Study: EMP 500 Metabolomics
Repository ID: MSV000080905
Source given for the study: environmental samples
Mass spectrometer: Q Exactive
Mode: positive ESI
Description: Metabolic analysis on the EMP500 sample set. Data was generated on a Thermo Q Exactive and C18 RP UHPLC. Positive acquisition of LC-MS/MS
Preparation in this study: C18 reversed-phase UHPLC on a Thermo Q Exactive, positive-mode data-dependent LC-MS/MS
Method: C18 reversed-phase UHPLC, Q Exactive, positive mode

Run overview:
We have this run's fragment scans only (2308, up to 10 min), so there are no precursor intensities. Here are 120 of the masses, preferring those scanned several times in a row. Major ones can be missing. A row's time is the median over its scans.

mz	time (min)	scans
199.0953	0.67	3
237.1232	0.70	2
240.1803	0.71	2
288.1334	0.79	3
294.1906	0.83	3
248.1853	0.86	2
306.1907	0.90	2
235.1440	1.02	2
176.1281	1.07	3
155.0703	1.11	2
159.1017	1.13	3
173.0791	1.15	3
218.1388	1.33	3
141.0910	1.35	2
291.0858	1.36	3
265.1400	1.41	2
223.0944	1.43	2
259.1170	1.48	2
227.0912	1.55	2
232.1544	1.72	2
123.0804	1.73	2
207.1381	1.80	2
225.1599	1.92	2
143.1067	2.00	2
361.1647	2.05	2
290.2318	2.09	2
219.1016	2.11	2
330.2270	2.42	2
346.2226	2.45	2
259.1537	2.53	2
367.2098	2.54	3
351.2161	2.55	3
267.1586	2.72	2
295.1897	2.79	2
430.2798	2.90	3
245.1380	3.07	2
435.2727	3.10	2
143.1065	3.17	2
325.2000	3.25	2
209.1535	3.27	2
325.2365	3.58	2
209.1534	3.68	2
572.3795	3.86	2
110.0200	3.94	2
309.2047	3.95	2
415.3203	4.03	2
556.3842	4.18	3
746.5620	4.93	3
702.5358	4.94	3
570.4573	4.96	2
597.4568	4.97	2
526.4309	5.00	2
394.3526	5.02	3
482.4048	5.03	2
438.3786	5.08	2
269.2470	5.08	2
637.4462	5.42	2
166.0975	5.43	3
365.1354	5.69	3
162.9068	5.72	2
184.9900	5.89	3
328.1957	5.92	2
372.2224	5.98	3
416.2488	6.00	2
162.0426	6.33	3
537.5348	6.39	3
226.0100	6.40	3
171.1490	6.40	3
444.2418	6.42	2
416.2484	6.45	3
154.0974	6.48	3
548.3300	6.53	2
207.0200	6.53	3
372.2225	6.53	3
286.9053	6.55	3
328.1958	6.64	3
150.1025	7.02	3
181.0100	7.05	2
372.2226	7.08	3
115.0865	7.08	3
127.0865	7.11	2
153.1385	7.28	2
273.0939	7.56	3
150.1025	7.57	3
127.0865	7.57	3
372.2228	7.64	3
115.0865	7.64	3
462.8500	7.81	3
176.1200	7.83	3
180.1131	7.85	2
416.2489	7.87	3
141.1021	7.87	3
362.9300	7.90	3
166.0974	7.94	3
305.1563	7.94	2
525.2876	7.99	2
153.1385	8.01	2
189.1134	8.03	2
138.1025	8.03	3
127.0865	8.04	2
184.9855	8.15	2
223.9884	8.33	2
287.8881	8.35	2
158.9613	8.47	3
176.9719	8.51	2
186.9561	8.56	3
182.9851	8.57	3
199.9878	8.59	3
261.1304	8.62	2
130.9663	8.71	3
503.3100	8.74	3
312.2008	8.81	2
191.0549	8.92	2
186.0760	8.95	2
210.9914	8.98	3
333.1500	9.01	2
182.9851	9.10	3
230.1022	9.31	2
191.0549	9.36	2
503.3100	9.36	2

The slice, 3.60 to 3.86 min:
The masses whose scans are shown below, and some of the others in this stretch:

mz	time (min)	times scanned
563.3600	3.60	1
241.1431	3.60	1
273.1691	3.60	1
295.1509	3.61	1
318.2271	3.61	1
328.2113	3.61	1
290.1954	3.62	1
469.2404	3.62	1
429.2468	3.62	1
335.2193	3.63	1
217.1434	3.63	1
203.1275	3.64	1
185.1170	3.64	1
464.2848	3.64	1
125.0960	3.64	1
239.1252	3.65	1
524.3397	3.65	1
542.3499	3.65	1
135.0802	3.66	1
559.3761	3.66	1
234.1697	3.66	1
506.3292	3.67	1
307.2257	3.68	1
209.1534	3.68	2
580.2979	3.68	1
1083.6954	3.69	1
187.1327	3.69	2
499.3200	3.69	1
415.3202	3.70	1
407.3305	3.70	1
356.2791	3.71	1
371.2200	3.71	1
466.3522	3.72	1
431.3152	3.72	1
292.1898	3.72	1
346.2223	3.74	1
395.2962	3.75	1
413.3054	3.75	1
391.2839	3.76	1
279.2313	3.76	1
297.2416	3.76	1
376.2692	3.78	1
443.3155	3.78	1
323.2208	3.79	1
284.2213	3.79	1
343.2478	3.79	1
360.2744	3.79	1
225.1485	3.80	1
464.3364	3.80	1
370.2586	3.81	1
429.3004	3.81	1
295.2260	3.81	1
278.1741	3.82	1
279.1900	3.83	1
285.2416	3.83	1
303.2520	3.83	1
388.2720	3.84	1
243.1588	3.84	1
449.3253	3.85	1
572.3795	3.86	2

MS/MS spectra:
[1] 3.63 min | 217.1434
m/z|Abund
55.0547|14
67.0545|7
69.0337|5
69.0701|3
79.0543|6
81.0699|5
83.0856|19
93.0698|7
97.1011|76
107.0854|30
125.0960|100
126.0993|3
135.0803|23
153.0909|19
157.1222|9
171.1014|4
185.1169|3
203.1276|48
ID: [M+H]+ of C11H20O4, probably Dimethyl azelate, COC(=O)CCCCCCCC(=O)OC. Estimated probability 0.71. Likely class: Fatty Acyls.
Assigned peaks: 55.0547: C4H7+; 67.0545: C5H7+; 69.0337: C4H5O+; 79.0543: C6H7+; 81.0699: C6H9+; 83.0856: C6H11+; 93.0698: C7H9+; 97.1011: C7H13+; 107.0854: C8H11+; 125.0960: C8H13O+ loss of C3H8O3; 135.0803: C9H11O+; 153.0909: C9H13O2+; 157.1222: C9H17O2+ from *CCCCCCCC(=O)OC; 203.1276: C10H19O4+ loss of CH2
Chance of each structure for C11H20O4 [M+H]+: Dimethyl azelate, COC(=O)CCCCCCCC(=O)OC: 71%; 10-Methoxy-10-oxodecanoic acid, COC(=O)CCCCCCCCC(=O)O: 4%; not listed: 25%

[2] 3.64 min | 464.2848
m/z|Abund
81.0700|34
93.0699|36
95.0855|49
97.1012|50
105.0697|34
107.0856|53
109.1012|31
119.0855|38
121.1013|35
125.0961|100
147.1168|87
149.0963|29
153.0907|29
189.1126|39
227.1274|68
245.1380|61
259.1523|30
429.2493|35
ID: Ion C22H42NO9+, likely [M+NH4]+ of C22H38O9; structure open. This scan alone may not settle the call. Estimated probability 0.89.
Assigned peaks: 81.0700: C6H9+; 93.0699: C7H9+; 95.0855: C7H11+; 97.1012: C7H13+; 105.0697: C8H9+; 107.0856: C8H11+; 109.1012: C8H13+; 119.0855: C9H11+; 121.1013: C9H13+; 125.0961: C8H13O+; 147.1168: C11H15+; 149.0963: C10H13O+; 153.0907: C9H13O2+; 189.1126: C9H17O4+; 227.1274: C12H19O4+; 245.1380: C12H21O5+; 429.2493: C22H37O8+ loss of H2O + NH3

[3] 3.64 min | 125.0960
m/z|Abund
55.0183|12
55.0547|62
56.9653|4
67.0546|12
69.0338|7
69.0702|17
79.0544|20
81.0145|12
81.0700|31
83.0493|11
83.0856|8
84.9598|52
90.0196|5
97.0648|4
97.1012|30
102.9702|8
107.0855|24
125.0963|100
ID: Composition C8H13O+; not identified further. Possibly formed in the source. Estimated probability 1.00.
Assigned peaks: 55.0183: C3H3O+ loss of C5H10; 55.0547: C4H7+ loss of C4H6O; 67.0546: C5H7+ loss of C3H6O; 69.0338: C4H5O+ loss of C4H8; 69.0702: C5H9+ loss of C3H4O; 79.0544: C6H7+ loss of C2H6O; 81.0700: C6H9+ loss of C2H4O; 83.0493: C5H7O+ loss of C3H6; 83.0856: C6H11+ loss of C2H2O; 97.0648: C6H9O+ loss of C2H4; 97.1012: C7H13+ loss of CO; 107.0855: C8H11+ loss of H2O; 125.0963: C8H13O+ precursor

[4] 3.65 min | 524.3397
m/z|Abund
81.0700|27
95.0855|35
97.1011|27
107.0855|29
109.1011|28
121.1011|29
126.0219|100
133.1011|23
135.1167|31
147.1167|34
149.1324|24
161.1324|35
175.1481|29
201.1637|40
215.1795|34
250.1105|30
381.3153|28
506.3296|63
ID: Level 3: related to the [M+H-H2O]+ ion of Taurodeoxycholic acid, CC(CCC(=O)NCCS(=O)(=O)O)C1CCC2C3CCC4CC(O)CCC4(C)C3CC(O)C12C, with +C3H6 (+42.0470 Da). That gives C29H50NO5S+. The formula is firmer than the structure.
Assigned peaks: 81.0700: C6H9+; 95.0855: C7H11+; 97.1011: C7H13+; 107.0855: C8H11+; 109.1011: C8H13+; 121.1011: C9H13+; 126.0219: C2H8NO3S+; 133.1011: C10H13+; 135.1167: C10H15+; 147.1167: C11H15+; 149.1324: C11H17+; 161.1324: C12H17+; 175.1481: C13H19+; 201.1637: C15H21+; 215.1795: C16H23+; 250.1105: C10H20NO4S+; 381.3153: C27H41O+

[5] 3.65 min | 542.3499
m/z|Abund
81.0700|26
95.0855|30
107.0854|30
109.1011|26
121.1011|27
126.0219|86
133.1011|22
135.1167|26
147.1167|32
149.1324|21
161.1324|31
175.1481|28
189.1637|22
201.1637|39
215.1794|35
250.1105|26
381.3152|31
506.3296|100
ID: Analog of Tauro-Obeticholic acid (CCC1C(O)C2C3CCC(C(C)CCC(=O)NCCS(=O)(=O)O)C3(C)CCC2C2(C)CCC(O)CC12); mass difference +14.0157, +CH2. Ion C29H52NO6S+, neutral C29H51NO6S. Most simply one more CH2 (methylated form or homolog), position undetermined. The scaffold is a hypothesis.
Assigned peaks: 81.0700: C6H9+; 95.0855: C7H11+; 107.0854: C8H11+; 109.1011: C8H13+; 121.1011: C9H13+; 126.0219: C2H8NO3S+; 133.1011: C10H13+; 135.1167: C10H15+; 147.1167: C11H15+; 149.1324: C11H17+; 161.1324: C12H17+; 175.1481: C13H19+; 189.1637: C14H21+; 201.1637: C15H21+; 215.1794: C16H23+; 381.3152: C27H41O+; 506.3296: C29H48NO4S+ loss of 2 H2O

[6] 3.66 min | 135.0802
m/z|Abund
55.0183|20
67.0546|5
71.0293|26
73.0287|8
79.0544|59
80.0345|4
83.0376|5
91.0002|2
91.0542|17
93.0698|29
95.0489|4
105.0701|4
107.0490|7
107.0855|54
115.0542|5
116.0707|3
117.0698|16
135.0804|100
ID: Composition C9H11O+; not identified further. Possibly formed in the source. Estimated probability 1.00.
Assigned peaks: 55.0183: C3H3O+ loss of C6H8; 67.0546: C5H7+ loss of C4H4O; 79.0544: C6H7+ loss of C3H4O; 91.0542: C7H7+ loss of C2H4O; 93.0698: C7H9+ loss of C2H2O; 95.0489: C6H7O+ loss of C3H4; 105.0701: C8H9+ loss of CH2O; 107.0490: C7H7O+ loss of C2H4; 107.0855: C8H11+ loss of CO; 117.0698: C9H9+ loss of H2O; 135.0804: C9H11O+ precursor

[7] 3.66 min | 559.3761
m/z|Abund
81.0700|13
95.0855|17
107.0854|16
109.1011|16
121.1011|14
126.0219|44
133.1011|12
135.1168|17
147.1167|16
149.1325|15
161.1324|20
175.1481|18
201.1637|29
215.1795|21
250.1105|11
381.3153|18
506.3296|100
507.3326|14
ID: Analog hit: Taurochenodeoxycholic acid | CC(CCC(=O)NCCS(=O)(=O)O)C1CCC2C3C(O)CC4CC(O)CCC4(C)C3CCC12C | [M+NH4]+ | delta +42.0470 | +C3H6. That gives C29H51NO6S ([M+NH4]+). Treat the relationship as a lead only.
Assigned peaks: 81.0700: C6H9+; 95.0855: C7H11+; 107.0854: C8H11+; 109.1011: C8H13+; 121.1011: C9H13+; 126.0219: C2H8NO3S+; 133.1011: C10H13+; 135.1168: C10H15+; 147.1167: C11H15+; 149.1325: C11H17+; 161.1324: C12H17+; 175.1481: C13H19+; 201.1637: C15H21+; 215.1795: C16H23+; 250.1105: C10H20NO4S+; 381.3153: C27H41O+; 506.3296: C29H48NO4S+ loss of 2 H2O + NH3

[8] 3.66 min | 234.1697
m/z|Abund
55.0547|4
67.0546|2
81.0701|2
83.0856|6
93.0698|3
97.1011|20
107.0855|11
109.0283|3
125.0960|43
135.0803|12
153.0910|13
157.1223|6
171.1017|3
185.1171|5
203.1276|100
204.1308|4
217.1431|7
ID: Appears at about the same time as scan 1, and the two masses fit one molecule, C11H20O4, as [M+H]+ there and [M+NH4]+ here. [M+NH4]+ of C11H20O4; best candidate, uncertain: Dimethyl azelate, COC(=O)CCCCCCCC(=O)OC. Estimated probability 0.52. Likely class: Fatty Acyls.
Assigned peaks: 83.0856: C6H11+; 97.1011: C7H13+; 107.0855: C8H11+; 125.0960: C8H13O+; 135.0803: C9H11O+; 153.0910: C9H13O2+; 157.1223: C9H17O2+ loss of C2H7NO2; 185.1171: C10H17O3+; 203.1276: C10H19O4+ loss of CH5N; 217.1431: C11H21O4+ loss of NH3
Chance of each structure for C11H20O4 [M+NH4]+: Dimethyl azelate, COC(=O)CCCCCCCC(=O)OC: 52%; 10-Methoxy-10-oxodecanoic acid, COC(=O)CCCCCCCCC(=O)O: 6%; not listed: 42%

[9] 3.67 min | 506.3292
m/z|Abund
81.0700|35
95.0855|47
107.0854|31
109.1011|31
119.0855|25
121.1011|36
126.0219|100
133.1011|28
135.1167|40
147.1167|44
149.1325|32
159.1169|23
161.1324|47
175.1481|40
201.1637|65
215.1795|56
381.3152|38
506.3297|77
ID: Comes out with scan 7, and together they fit one molecule, C29H51NO6S, as [M+NH4]+ there and [M+H-2H2O]+ here. The ion is then C29H48NO4S+.
Assigned peaks: 81.0700: C6H9+; 95.0855: C7H11+; 107.0854: C8H11+; 109.1011: C8H13+; 119.0855: C9H11+; 121.1011: C9H13+; 126.0219: C2H8NO3S+; 133.1011: C10H13+; 135.1167: C10H15+; 147.1167: C11H15+; 149.1325: C11H17+; 159.1169: C12H15+; 161.1324: C12H17+; 175.1481: C13H19+; 201.1637: C15H21+; 215.1795: C16H23+; 381.3152: C27H41O+; 506.3297: C29H48NO4S+ precursor

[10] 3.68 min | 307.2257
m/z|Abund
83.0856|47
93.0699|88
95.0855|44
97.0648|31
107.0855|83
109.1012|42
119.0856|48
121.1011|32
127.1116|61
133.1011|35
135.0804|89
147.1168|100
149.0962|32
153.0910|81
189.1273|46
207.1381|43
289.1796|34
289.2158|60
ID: Composition C19H31O3+; not identified further. Estimated probability 1.00.
Assigned peaks: 83.0856: C6H11+; 93.0699: C7H9+; 95.0855: C7H11+; 97.0648: C6H9O+; 107.0855: C8H11+; 109.1012: C8H13+; 119.0856: C9H11+; 121.1011: C9H13+; 127.1116: C8H15O+; 133.1011: C10H13+; 135.0804: C9H11O+; 147.1168: C11H15+; 149.0962: C10H13O+; 153.0910: C9H13O2+; 189.1273: C13H17O+; 207.1381: C13H19O2+; 289.2158: C19H29O2+ loss of H2O

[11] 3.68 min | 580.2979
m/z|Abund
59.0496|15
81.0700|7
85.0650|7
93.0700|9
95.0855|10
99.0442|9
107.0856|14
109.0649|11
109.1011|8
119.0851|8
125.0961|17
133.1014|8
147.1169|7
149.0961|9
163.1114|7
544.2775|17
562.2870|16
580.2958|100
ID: Ion formula probably C26H46NO13+. This scan alone may not settle the call. Estimated probability 0.71.
Assigned peaks: 59.0496: C3H7O+; 81.0700: C6H9+; 85.0650: C5H9O+; 93.0700: C7H9+; 95.0855: C7H11+; 99.0442: C5H7O2+; 107.0856: C8H11+; 109.0649: C7H9O+; 109.1011: C8H13+; 119.0851: C9H11+; 125.0961: C8H13O+; 133.1014: C10H13+; 147.1169: C11H15+; 149.0961: C10H13O+; 163.1114: C11H15O+; 544.2775: C26H42NO11+ loss of 2 H2O; 562.2870: C26H44NO12+ loss of H2O; 580.2958: C26H46NO13+ precursor

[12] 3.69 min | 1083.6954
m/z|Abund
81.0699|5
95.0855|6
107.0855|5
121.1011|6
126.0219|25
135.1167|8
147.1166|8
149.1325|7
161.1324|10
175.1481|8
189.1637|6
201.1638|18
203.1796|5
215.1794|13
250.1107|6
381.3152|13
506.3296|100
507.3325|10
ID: Appears at about the same time as scan 7, and together they fit one molecule, C29H51NO6S, as [M+NH4]+ there and [2M+H]+ here. So this ion is probably C58H103N2O12S2+.
Assigned peaks: 81.0699: C6H9+; 95.0855: C7H11+; 107.0855: C8H11+; 121.1011: C9H13+; 126.0219: C2H8NO3S+; 135.1167: C10H15+; 147.1166: C11H15+; 149.1325: C11H17+; 161.1324: C12H17+; 175.1481: C13H19+; 189.1637: C14H21+; 201.1638: C15H21+; 203.1796: C15H23+; 215.1794: C16H23+; 250.1107: C10H20NO4S+; 381.3152: C27H41O+; 506.3296: C29H48NO4S+

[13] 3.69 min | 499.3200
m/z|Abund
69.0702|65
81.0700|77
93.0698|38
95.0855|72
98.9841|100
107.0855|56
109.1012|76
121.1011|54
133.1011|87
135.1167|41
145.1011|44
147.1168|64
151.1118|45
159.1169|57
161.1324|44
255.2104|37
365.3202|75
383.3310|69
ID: Fragments with one fitting formula: 161.1324 C12H17+, 159.1169 C12H15+, 151.1118 C10H15O+, 147.1168 C11H15+, 145.1011 C11H13+, 135.1167 C10H15+, 133.1011 C10H13+, 121.1011 C9H13+, 109.1012 C8H13+, 107.0855 C8H11+, 95.0855 C7H11+, 93.0698 C7H9+, 81.0700 C6H9+, 69.0702 C5H9+. Formula: undetermined. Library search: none.

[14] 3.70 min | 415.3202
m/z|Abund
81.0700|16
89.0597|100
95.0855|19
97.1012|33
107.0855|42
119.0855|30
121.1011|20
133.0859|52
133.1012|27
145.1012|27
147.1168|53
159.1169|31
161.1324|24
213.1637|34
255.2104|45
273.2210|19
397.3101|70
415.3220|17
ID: Composition C27H43O3+; not identified further. Estimated probability 1.00. Likely class: Steroids and steroid derivatives.
Assigned peaks: 81.0700: C6H9+; 95.0855: C7H11+; 97.1012: C7H13+; 107.0855: C8H11+; 119.0855: C9H11+; 121.1011: C9H13+; 133.1012: C10H13+; 145.1012: C11H13+; 147.1168: C11H15+; 159.1169: C12H15+; 161.1324: C12H17+; 213.1637: C16H21+; 255.2104: C19H27+; 273.2210: C19H29O+; 397.3101: C27H41O2+ loss of H2O; 415.3220: C27H43O3+ precursor

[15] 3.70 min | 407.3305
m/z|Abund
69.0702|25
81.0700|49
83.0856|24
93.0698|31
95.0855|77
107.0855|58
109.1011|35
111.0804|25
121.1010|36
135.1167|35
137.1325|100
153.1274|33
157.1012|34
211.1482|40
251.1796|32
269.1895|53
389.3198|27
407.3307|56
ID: Composition C29H43O+; not identified further. Estimated probability 0.96. Likely class: Steroids and steroid derivatives.
Assigned peaks: 69.0702: C5H9+; 81.0700: C6H9+; 83.0856: C6H11+; 93.0698: C7H9+; 95.0855: C7H11+; 107.0855: C8H11+; 109.1011: C8H13+; 111.0804: C7H11O+; 121.1010: C9H13+; 135.1167: C10H15+; 137.1325: C10H17+; 153.1274: C10H17O+; 157.1012: C12H13+; 211.1482: C16H19+; 251.1796: C19H23+; 269.1895: C19H25O+; 389.3198: C29H41+ loss of H2O; 407.3307: C29H43O+ precursor

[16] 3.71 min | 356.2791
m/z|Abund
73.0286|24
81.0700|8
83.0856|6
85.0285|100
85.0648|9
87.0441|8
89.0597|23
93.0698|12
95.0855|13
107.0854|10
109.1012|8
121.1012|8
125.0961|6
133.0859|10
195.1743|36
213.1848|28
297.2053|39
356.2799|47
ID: acylcarnitine; CAR 13:1; C20H37NO4; [M+H]+.
Assigned peaks: 73.0286: C3H5O2+; 81.0700: C6H9+; 83.0856: C6H11+; 85.0285: C4H5O2+; 85.0648: C5H9O+; 87.0441: C4H7O2+; 93.0698: C7H9+; 95.0855: C7H11+; 107.0854: C8H11+; 109.1012: C8H13+; 121.1012: C9H13+; 125.0961: C8H13O+; 195.1743: C13H23O+; 213.1848: C13H25O2+; 297.2053: C17H29O4+ loss of C3H9N; 356.2799: C20H38NO4+ precursor

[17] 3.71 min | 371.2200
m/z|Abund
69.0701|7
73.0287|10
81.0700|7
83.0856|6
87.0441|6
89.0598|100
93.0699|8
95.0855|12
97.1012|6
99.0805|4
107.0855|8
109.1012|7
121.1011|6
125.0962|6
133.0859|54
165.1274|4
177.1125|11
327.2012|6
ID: Fragments with one fitting formula: 133.0859 C6H13O3+, 125.0962 C8H13O+, 121.1011 C9H13+, 109.1012 C8H13+, 107.0855 C8H11+, 97.1012 C7H13+, 95.0855 C7H11+, 93.0699 C7H9+, 89.0598 C4H9O2+, 87.0441 C4H7O2+, 83.0856 C6H11+, 81.0700 C6H9+, 73.0287 C3H5O2+, 69.0701 C5H9+. Formula: undetermined. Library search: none. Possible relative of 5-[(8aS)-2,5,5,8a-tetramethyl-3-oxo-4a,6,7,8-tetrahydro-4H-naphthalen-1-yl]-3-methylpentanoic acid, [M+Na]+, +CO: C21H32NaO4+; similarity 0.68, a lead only.

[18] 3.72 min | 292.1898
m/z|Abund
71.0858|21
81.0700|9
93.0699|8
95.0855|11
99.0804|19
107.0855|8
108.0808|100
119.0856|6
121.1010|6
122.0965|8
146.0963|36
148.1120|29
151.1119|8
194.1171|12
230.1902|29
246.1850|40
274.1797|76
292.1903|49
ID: Ion C17H26NO3+, likely [M+H]+ of C17H25NO3; structure open. Estimated probability 0.81.
Assigned peaks: 71.0858: C5H11+; 81.0700: C6H9+; 93.0699: C7H9+; 95.0855: C7H11+; 99.0804: C6H11O+; 107.0855: C8H11+; 108.0808: C7H10N+; 119.0856: C9H11+; 121.1010: C9H13+; 122.0965: C8H12N+; 146.0963: C10H12N+; 148.1120: C10H14N+; 151.1119: C10H15O+; 194.1171: C11H16NO2+ loss of C6H10O; 230.1902: C16H24N+ loss of CH2O3; 246.1850: C16H24NO+ loss of CH2O2; 274.1797: C17H24NO2+ loss of H2O; 292.1903: C17H26NO3+ precursor

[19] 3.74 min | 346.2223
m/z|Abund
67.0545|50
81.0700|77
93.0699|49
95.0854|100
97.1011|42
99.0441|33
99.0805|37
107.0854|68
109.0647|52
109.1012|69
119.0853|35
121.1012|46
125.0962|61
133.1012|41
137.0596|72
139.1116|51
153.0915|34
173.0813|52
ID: Ion C17H32NO6+, likely [M+NH4]+ of C17H28O6; structure open. Estimated probability 0.84.
Assigned peaks: 67.0545: C5H7+; 81.0700: C6H9+; 93.0699: C7H9+; 95.0854: C7H11+; 97.1011: C7H13+; 99.0441: C5H7O2+; 99.0805: C6H11O+; 107.0854: C8H11+; 109.0647: C7H9O+; 109.1012: C8H13+; 119.0853: C9H11+; 121.1012: C9H13+; 125.0962: C8H13O+; 133.1012: C10H13+; 137.0596: C8H9O2+; 139.1116: C9H15O+; 153.0915: C9H13O2+; 173.0813: C8H13O4+

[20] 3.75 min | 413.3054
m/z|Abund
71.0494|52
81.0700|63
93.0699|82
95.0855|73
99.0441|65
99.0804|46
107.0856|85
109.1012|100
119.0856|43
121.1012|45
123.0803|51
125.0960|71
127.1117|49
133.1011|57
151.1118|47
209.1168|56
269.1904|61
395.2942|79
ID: Composition C27H41O3+; not identified further. Possibly formed in the source. Estimated probability 1.00.
Assigned peaks: 71.0494: C4H7O+; 81.0700: C6H9+; 93.0699: C7H9+; 95.0855: C7H11+; 99.0441: C5H7O2+; 99.0804: C6H11O+; 107.0856: C8H11+; 109.1012: C8H13+; 119.0856: C9H11+; 121.1012: C9H13+; 123.0803: C8H11O+; 125.0960: C8H13O+; 127.1117: C8H15O+; 133.1011: C10H13+; 151.1118: C10H15O+; 209.1168: C12H17O3+; 269.1904: C19H25O+; 395.2942: C27H39O2+ loss of H2O

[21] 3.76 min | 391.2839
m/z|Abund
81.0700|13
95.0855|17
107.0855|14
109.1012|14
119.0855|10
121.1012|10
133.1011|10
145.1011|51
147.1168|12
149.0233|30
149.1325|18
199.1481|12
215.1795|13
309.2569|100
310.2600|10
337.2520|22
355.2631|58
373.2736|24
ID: [M+H]+, C24H38O4, O=C1CC2C(CCC3CC(O)CCC32C)C2CCC(C(C)CCC(=O)O)C12C, 12-Ketolithocholic acid [level 2] Regioisomers cannot be ruled out by MS2. Class: Lipids and lipid-like molecules / Steroids and steroid derivatives.
Assigned peaks: 81.0700: C6H9+; 95.0855: C7H11+; 107.0855: C8H11+; 109.1012: C8H13+; 119.0855: C9H11+; 121.1012: C9H13+; 133.1011: C10H13+; 145.1011: C11H13+; 147.1168: C11H15+; 149.1325: C11H17+; 199.1481: C15H19+; 215.1795: C16H23+; 309.2569: C23H33+; 337.2520: C24H33O+ loss of 3 H2O; 355.2631: C24H35O2+ loss of 2 H2O; 373.2736: C24H37O3+ loss of H2O

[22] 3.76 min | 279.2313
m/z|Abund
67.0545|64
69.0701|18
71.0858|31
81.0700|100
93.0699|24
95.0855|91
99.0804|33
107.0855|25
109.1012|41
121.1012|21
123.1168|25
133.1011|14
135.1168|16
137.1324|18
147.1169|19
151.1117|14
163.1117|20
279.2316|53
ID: Composition C18H31O2+; not identified further. Estimated probability 1.00. Likely class: Fatty Acyls.
Assigned peaks: 67.0545: C5H7+; 69.0701: C5H9+; 71.0858: C5H11+; 81.0700: C6H9+; 93.0699: C7H9+; 95.0855: C7H11+; 99.0804: C6H11O+; 107.0855: C8H11+; 109.1012: C8H13+; 121.1012: C9H13+; 123.1168: C9H15+; 133.1011: C10H13+; 135.1168: C10H15+; 137.1324: C10H17+; 147.1169: C11H15+; 151.1117: C10H15O+; 163.1117: C11H15O+; 279.2316: C18H31O2+ precursor

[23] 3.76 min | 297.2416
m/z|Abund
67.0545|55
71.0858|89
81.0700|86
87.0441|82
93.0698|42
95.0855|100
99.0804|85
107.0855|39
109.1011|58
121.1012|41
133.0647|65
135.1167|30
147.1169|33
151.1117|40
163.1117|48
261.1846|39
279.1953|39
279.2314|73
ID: Composition C18H33O3+; not identified further. Estimated probability 1.00.
Assigned peaks: 67.0545: C5H7+; 71.0858: C5H11+; 81.0700: C6H9+; 87.0441: C4H7O2+; 93.0698: C7H9+; 95.0855: C7H11+; 99.0804: C6H11O+; 107.0855: C8H11+; 109.1011: C8H13+; 121.1012: C9H13+; 133.0647: C9H9O+; 135.1167: C10H15+; 147.1169: C11H15+; 151.1117: C10H15O+; 163.1117: C11H15O+; 279.2314: C18H31O2+ loss of H2O

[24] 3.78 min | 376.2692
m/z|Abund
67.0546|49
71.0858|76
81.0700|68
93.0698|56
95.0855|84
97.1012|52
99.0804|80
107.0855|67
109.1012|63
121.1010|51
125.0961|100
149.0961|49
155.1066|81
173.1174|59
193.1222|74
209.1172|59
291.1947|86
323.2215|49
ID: Composition C19H38NO6+; not identified further. Another ion of the same compound would help confirm this. Estimated probability 0.94.
Assigned peaks: 67.0546: C5H7+; 71.0858: C5H11+; 81.0700: C6H9+; 93.0698: C7H9+; 95.0855: C7H11+; 97.1012: C7H13+; 99.0804: C6H11O+; 107.0855: C8H11+; 109.1012: C8H13+; 121.1010: C9H13+; 125.0961: C8H13O+; 149.0961: C10H13O+; 155.1066: C9H15O2+; 173.1174: C9H17O3+; 193.1222: C12H17O2+; 291.1947: C18H27O3+; 323.2215: C19H31O4+ loss of 2 H2O + NH3

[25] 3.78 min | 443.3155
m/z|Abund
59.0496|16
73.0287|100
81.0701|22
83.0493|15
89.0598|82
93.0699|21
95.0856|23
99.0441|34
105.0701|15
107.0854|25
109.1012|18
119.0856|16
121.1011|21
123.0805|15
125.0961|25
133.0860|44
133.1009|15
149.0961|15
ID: Composition C28H43O4+; not identified further. Estimated probability 1.00.
Assigned peaks: 59.0496: C3H7O+; 73.0287: C3H5O2+; 81.0701: C6H9+; 83.0493: C5H7O+; 93.0699: C7H9+; 95.0856: C7H11+; 99.0441: C5H7O2+; 105.0701: C8H9+; 107.0854: C8H11+; 109.1012: C8H13+; 119.0856: C9H11+; 121.1011: C9H13+; 123.0805: C8H11O+; 125.0961: C8H13O+; 133.1009: C10H13+; 149.0961: C10H13O+

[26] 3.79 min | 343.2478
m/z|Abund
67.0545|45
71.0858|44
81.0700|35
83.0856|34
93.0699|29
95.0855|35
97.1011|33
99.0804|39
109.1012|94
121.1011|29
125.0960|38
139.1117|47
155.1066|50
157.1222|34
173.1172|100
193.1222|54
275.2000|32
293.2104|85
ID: Tentatively the lipid FA 18:2;O3 methyl ester (C19H34O5, [M+H]+). Estimated probability 0.51.
Assigned peaks: 67.0545: C5H7+; 71.0858: C5H11+; 81.0700: C6H9+; 83.0856: C6H11+; 93.0699: C7H9+; 95.0855: C7H11+; 97.1011: C7H13+; 99.0804: C6H11O+; 109.1012: C8H13+; 121.1011: C9H13+; 125.0960: C8H13O+; 139.1117: C9H15O+; 155.1066: C9H15O2+; 157.1222: C9H17O2+; 173.1172: C9H17O3+; 275.2000: C18H27O2+; 293.2104: C18H29O3+

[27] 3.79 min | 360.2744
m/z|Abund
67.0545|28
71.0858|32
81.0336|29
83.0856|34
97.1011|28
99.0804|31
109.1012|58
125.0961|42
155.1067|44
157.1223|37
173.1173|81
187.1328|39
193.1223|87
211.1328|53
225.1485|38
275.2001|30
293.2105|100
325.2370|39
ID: Elutes with scan 26, and together they fit one molecule, C19H34O5, as [M+H]+ there and [M+NH4]+ here. The ion is then C19H38NO5+.
Assigned peaks: 67.0545: C5H7+; 71.0858: C5H11+; 81.0336: C5H5O+; 83.0856: C6H11+; 97.1011: C7H13+; 99.0804: C6H11O+; 109.1012: C8H13+; 125.0961: C8H13O+; 155.1067: C9H15O2+; 157.1223: C9H17O2+; 173.1173: C9H17O3+; 187.1328: C10H19O3+; 193.1223: C12H17O2+; 275.2001: C18H27O2+; 293.2105: C18H29O3+; 325.2370: C19H33O4+ loss of H2O + NH3

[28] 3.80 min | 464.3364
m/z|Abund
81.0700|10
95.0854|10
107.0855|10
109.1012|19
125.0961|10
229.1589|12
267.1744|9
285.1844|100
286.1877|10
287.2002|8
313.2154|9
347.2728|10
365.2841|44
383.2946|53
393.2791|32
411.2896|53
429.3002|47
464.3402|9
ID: Ion C27H46NO5+, likely [M+NH4]+ of C27H42O5; structure open. Estimated probability 0.99. Likely class: Steroids and steroid derivatives.
Assigned peaks: 81.0700: C6H9+; 95.0854: C7H11+; 107.0855: C8H11+; 109.1012: C8H13+; 125.0961: C8H13O+; 229.1589: C16H21O+; 287.2002: C19H27O2+; 347.2728: C26H35+; 365.2841: C26H37O+; 383.2946: C26H39O2+; 393.2791: C27H37O2+; 411.2896: C27H39O3+ loss of 2 H2O + NH3; 429.3002: C27H41O4+ loss of H2O + NH3; 464.3402: C27H46NO5+ precursor

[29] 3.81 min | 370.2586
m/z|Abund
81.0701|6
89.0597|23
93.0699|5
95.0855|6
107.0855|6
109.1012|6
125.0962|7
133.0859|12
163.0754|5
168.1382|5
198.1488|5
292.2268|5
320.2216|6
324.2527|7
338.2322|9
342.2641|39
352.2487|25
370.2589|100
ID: Composition C20H36NO5+; not identified further. Estimated probability 1.00.
Assigned peaks: 81.0701: C6H9+; 93.0699: C7H9+; 95.0855: C7H11+; 107.0855: C8H11+; 109.1012: C8H13+; 125.0962: C8H13O+; 163.0754: C10H11O2+; 168.1382: C10H18NO+; 198.1488: C11H20NO2+; 292.2268: C18H30NO2+ loss of C2H6O3; 320.2216: C19H30NO3+; 324.2527: C19H34NO3+ loss of CH2O2; 338.2322: C19H32NO4+ loss of CH4O; 342.2641: C19H36NO4+ loss of CO; 352.2487: C20H34NO4+ loss of H2O; 370.2589: C20H36NO5+ precursor

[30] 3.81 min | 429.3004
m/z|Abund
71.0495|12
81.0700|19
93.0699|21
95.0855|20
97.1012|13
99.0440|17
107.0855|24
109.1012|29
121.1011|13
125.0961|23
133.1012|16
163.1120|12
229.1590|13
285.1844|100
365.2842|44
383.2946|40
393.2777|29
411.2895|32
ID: Comes out with scan 28, and the two masses fit one molecule, C27H42O5, as [M+NH4]+ there and [M+H-H2O]+ here. The ion is then C27H41O4+.
Assigned peaks: 71.0495: C4H7O+; 81.0700: C6H9+; 93.0699: C7H9+; 95.0855: C7H11+; 97.1012: C7H13+; 99.0440: C5H7O2+; 107.0855: C8H11+; 109.1012: C8H13+; 121.1011: C9H13+; 125.0961: C8H13O+; 133.1012: C10H13+; 163.1120: C11H15O+; 229.1590: C16H21O+; 285.1844: C19H25O2+; 365.2842: C26H37O+ loss of CH2O2 + H2O; 383.2946: C26H39O2+ loss of CH2O2; 393.2777: C27H37O2+ loss of 2 H2O; 411.2895: C27H39O3+ loss of H2O

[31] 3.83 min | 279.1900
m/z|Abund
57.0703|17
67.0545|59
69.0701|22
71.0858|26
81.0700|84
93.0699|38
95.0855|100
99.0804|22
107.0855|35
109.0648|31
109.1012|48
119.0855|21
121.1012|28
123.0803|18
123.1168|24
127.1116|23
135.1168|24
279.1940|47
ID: Fragments with one fitting formula: 135.1168 C10H15+, 123.1168 C9H15+, 121.1012 C9H13+, 119.0855 C9H11+, 109.1012 C8H13+, 107.0855 C8H11+, 99.0804 C6H11O+, 95.0855 C7H11+, 93.0699 C7H9+, 81.0700 C6H9+, 71.0858 C5H11+, 69.0701 C5H9+, 67.0545 C5H7+, 57.0703 C4H9+. Ranked ion formulas (unconfirmed): C12H27N2O5+, score 0.12. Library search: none.

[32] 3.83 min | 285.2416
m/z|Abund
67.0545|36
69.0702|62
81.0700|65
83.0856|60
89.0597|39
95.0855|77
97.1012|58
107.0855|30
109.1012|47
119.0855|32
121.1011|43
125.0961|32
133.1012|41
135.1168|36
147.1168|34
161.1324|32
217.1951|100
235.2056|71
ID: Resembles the [M+H]+ spectrum of Methyl 12-hydroxyoctadecanoate (CCCCCCC(O)CCCCCCCCCCC(=O)OC, m/z 315.2894); the precursor differs by -C2H6. Formula C17H32O3, [M+H]+. The link is tentative.
Assigned peaks: 67.0545: C5H7+; 69.0702: C5H9+; 81.0700: C6H9+; 83.0856: C6H11+; 95.0855: C7H11+; 97.1012: C7H13+; 107.0855: C8H11+; 109.1012: C8H13+; 119.0855: C9H11+; 121.1011: C9H13+; 125.0961: C8H13O+; 133.1012: C10H13+; 135.1168: C10H15+; 147.1168: C11H15+; 217.1951: C16H25+; 235.2056: C16H27O+

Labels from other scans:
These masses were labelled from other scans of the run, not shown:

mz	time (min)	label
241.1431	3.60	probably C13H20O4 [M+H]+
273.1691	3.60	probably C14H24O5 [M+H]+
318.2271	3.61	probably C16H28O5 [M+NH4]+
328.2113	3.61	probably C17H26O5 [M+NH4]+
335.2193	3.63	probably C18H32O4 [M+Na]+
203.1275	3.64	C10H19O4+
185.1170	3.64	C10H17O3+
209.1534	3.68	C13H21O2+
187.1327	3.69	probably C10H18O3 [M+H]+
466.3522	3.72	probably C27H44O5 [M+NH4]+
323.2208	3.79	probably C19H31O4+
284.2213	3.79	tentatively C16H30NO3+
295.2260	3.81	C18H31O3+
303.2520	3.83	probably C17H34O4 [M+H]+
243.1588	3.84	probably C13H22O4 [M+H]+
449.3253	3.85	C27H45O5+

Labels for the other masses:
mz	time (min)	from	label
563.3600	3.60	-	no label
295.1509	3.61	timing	probably [M+Na]+ of the molecule that gives 273.1691 (C14H24O5)
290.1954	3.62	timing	probably [M+NH4]+ of the molecule that gives 273.1691 (C14H24O5)
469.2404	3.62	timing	probably [M+Na]+ of the molecule that gives 464.2848 (C22H38O9)
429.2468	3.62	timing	probably [M+H-H2O]+ of the molecule that gives 464.2848 (C22H38O9)
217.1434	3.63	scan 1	likely Dimethyl azelate, C11H20O4 [M+H]+
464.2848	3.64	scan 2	probably C22H38O9 [M+NH4]+
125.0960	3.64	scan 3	C8H13O+
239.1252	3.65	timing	probably [M+Na]+ of the molecule that gives 217.1434 (likely Dimethyl azelate)
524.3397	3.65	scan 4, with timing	probably [M+H-H2O]+ of the molecule that gives 559.3761 (C29H51NO6S)
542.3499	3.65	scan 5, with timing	probably [M+H]+ of the molecule that gives 559.3761 (C29H51NO6S)
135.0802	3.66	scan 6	C9H11O+
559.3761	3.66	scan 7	probably C29H51NO6S [M+NH4]+
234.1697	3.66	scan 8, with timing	probably [M+NH4]+ of the molecule that gives 217.1434 (likely Dimethyl azelate)
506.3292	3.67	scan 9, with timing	probably [M+H-2H2O]+ of the molecule that gives 559.3761 (C29H51NO6S)
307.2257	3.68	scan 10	C19H31O3+
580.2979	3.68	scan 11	tentatively C26H46NO13+
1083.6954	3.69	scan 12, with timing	probably [2M+H]+ of the molecule that gives 559.3761 (C29H51NO6S)
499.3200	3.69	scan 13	no label
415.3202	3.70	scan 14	C27H43O3+
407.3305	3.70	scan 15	C29H43O+
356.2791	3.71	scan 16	CAR 13:1, C20H37NO4 [M+H]+
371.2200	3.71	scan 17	no label
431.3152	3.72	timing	probably [M+H-H2O]+ of the molecule that gives 466.3522 (C27H44O5)
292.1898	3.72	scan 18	probably C17H25NO3 [M+H]+
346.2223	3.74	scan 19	probably C17H28O6 [M+NH4]+
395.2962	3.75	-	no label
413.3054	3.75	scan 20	C27H41O3+
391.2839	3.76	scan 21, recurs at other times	putatively 12-Ketolithocholic acid, C24H38O4 [M+H]+ (perhaps background, or a peak's tail)
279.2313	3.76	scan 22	C18H31O2+
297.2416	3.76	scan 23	C18H33O3+
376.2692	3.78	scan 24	probably C19H38NO6+
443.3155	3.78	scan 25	C28H43O4+
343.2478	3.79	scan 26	tentatively FA 18:2;O3 methyl ester, C19H34O5 [M+H]+
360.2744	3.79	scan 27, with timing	probably [M+NH4]+ of the molecule that gives 343.2478 (tentatively FA 18:2;O3 methyl ester)
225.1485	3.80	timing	probably [M+H-H2O]+ of the molecule that gives 243.1588 (C13H22O4)
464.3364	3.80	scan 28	probably C27H42O5 [M+NH4]+
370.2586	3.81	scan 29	C20H36NO5+
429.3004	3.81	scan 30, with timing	probably [M+H-H2O]+ of the molecule that gives 464.3364 (C27H42O5)
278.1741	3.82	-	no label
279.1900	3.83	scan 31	no label
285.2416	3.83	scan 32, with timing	probably [M+H-H2O]+ of the molecule that gives 303.2520 (C17H34O4)
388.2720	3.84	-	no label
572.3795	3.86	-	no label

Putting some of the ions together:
- At 3.60 min, 3 masses probably come from one molecule, C14H24O5: 273.1691 [M+H]+, 295.1509 [M+Na]+ and 290.1954 [M+NH4]+.
- At 3.63 min, 3 masses probably come from one molecule, likely Dimethyl azelate (C11H20O4): 217.1434 [M+H]+, 239.1252 [M+Na]+ and 234.1697 [M+NH4]+.
- At 3.64 min, 3 masses probably come from one molecule, C22H38O9: 464.2848 [M+NH4]+, 469.2404 [M+Na]+ and 429.2468 [M+H-H2O]+.
- At 3.66 min, 5 masses probably come from one molecule, C29H51NO6S: 559.3761 [M+NH4]+, 542.3499 [M+H]+, 524.3397 [M+H-H2O]+, 506.3292 [M+H-2H2O]+ and 1083.6954 [2M+H]+.
- At 3.72 min, 2 masses probably come from one molecule, C27H44O5: 466.3522 [M+NH4]+ and 431.3152 [M+H-H2O]+.
- At 3.79 min, 2 masses probably come from one molecule, tentatively FA 18:2;O3 methyl ester (C19H34O5): 343.2478 [M+H]+ and 360.2744 [M+NH4]+.
- At 3.80 min, 2 masses probably come from one molecule, C27H42O5: 464.3364 [M+NH4]+ and 429.3004 [M+H-H2O]+.
- At 3.83 min, 2 masses probably come from one molecule, C17H34O4: 303.2520 [M+H]+ and 285.2416 [M+H-H2O]+.
- At 3.84 min, 2 masses probably come from one molecule, C13H22O4: 243.1588 [M+H]+ and 225.1485 [M+H-H2O]+.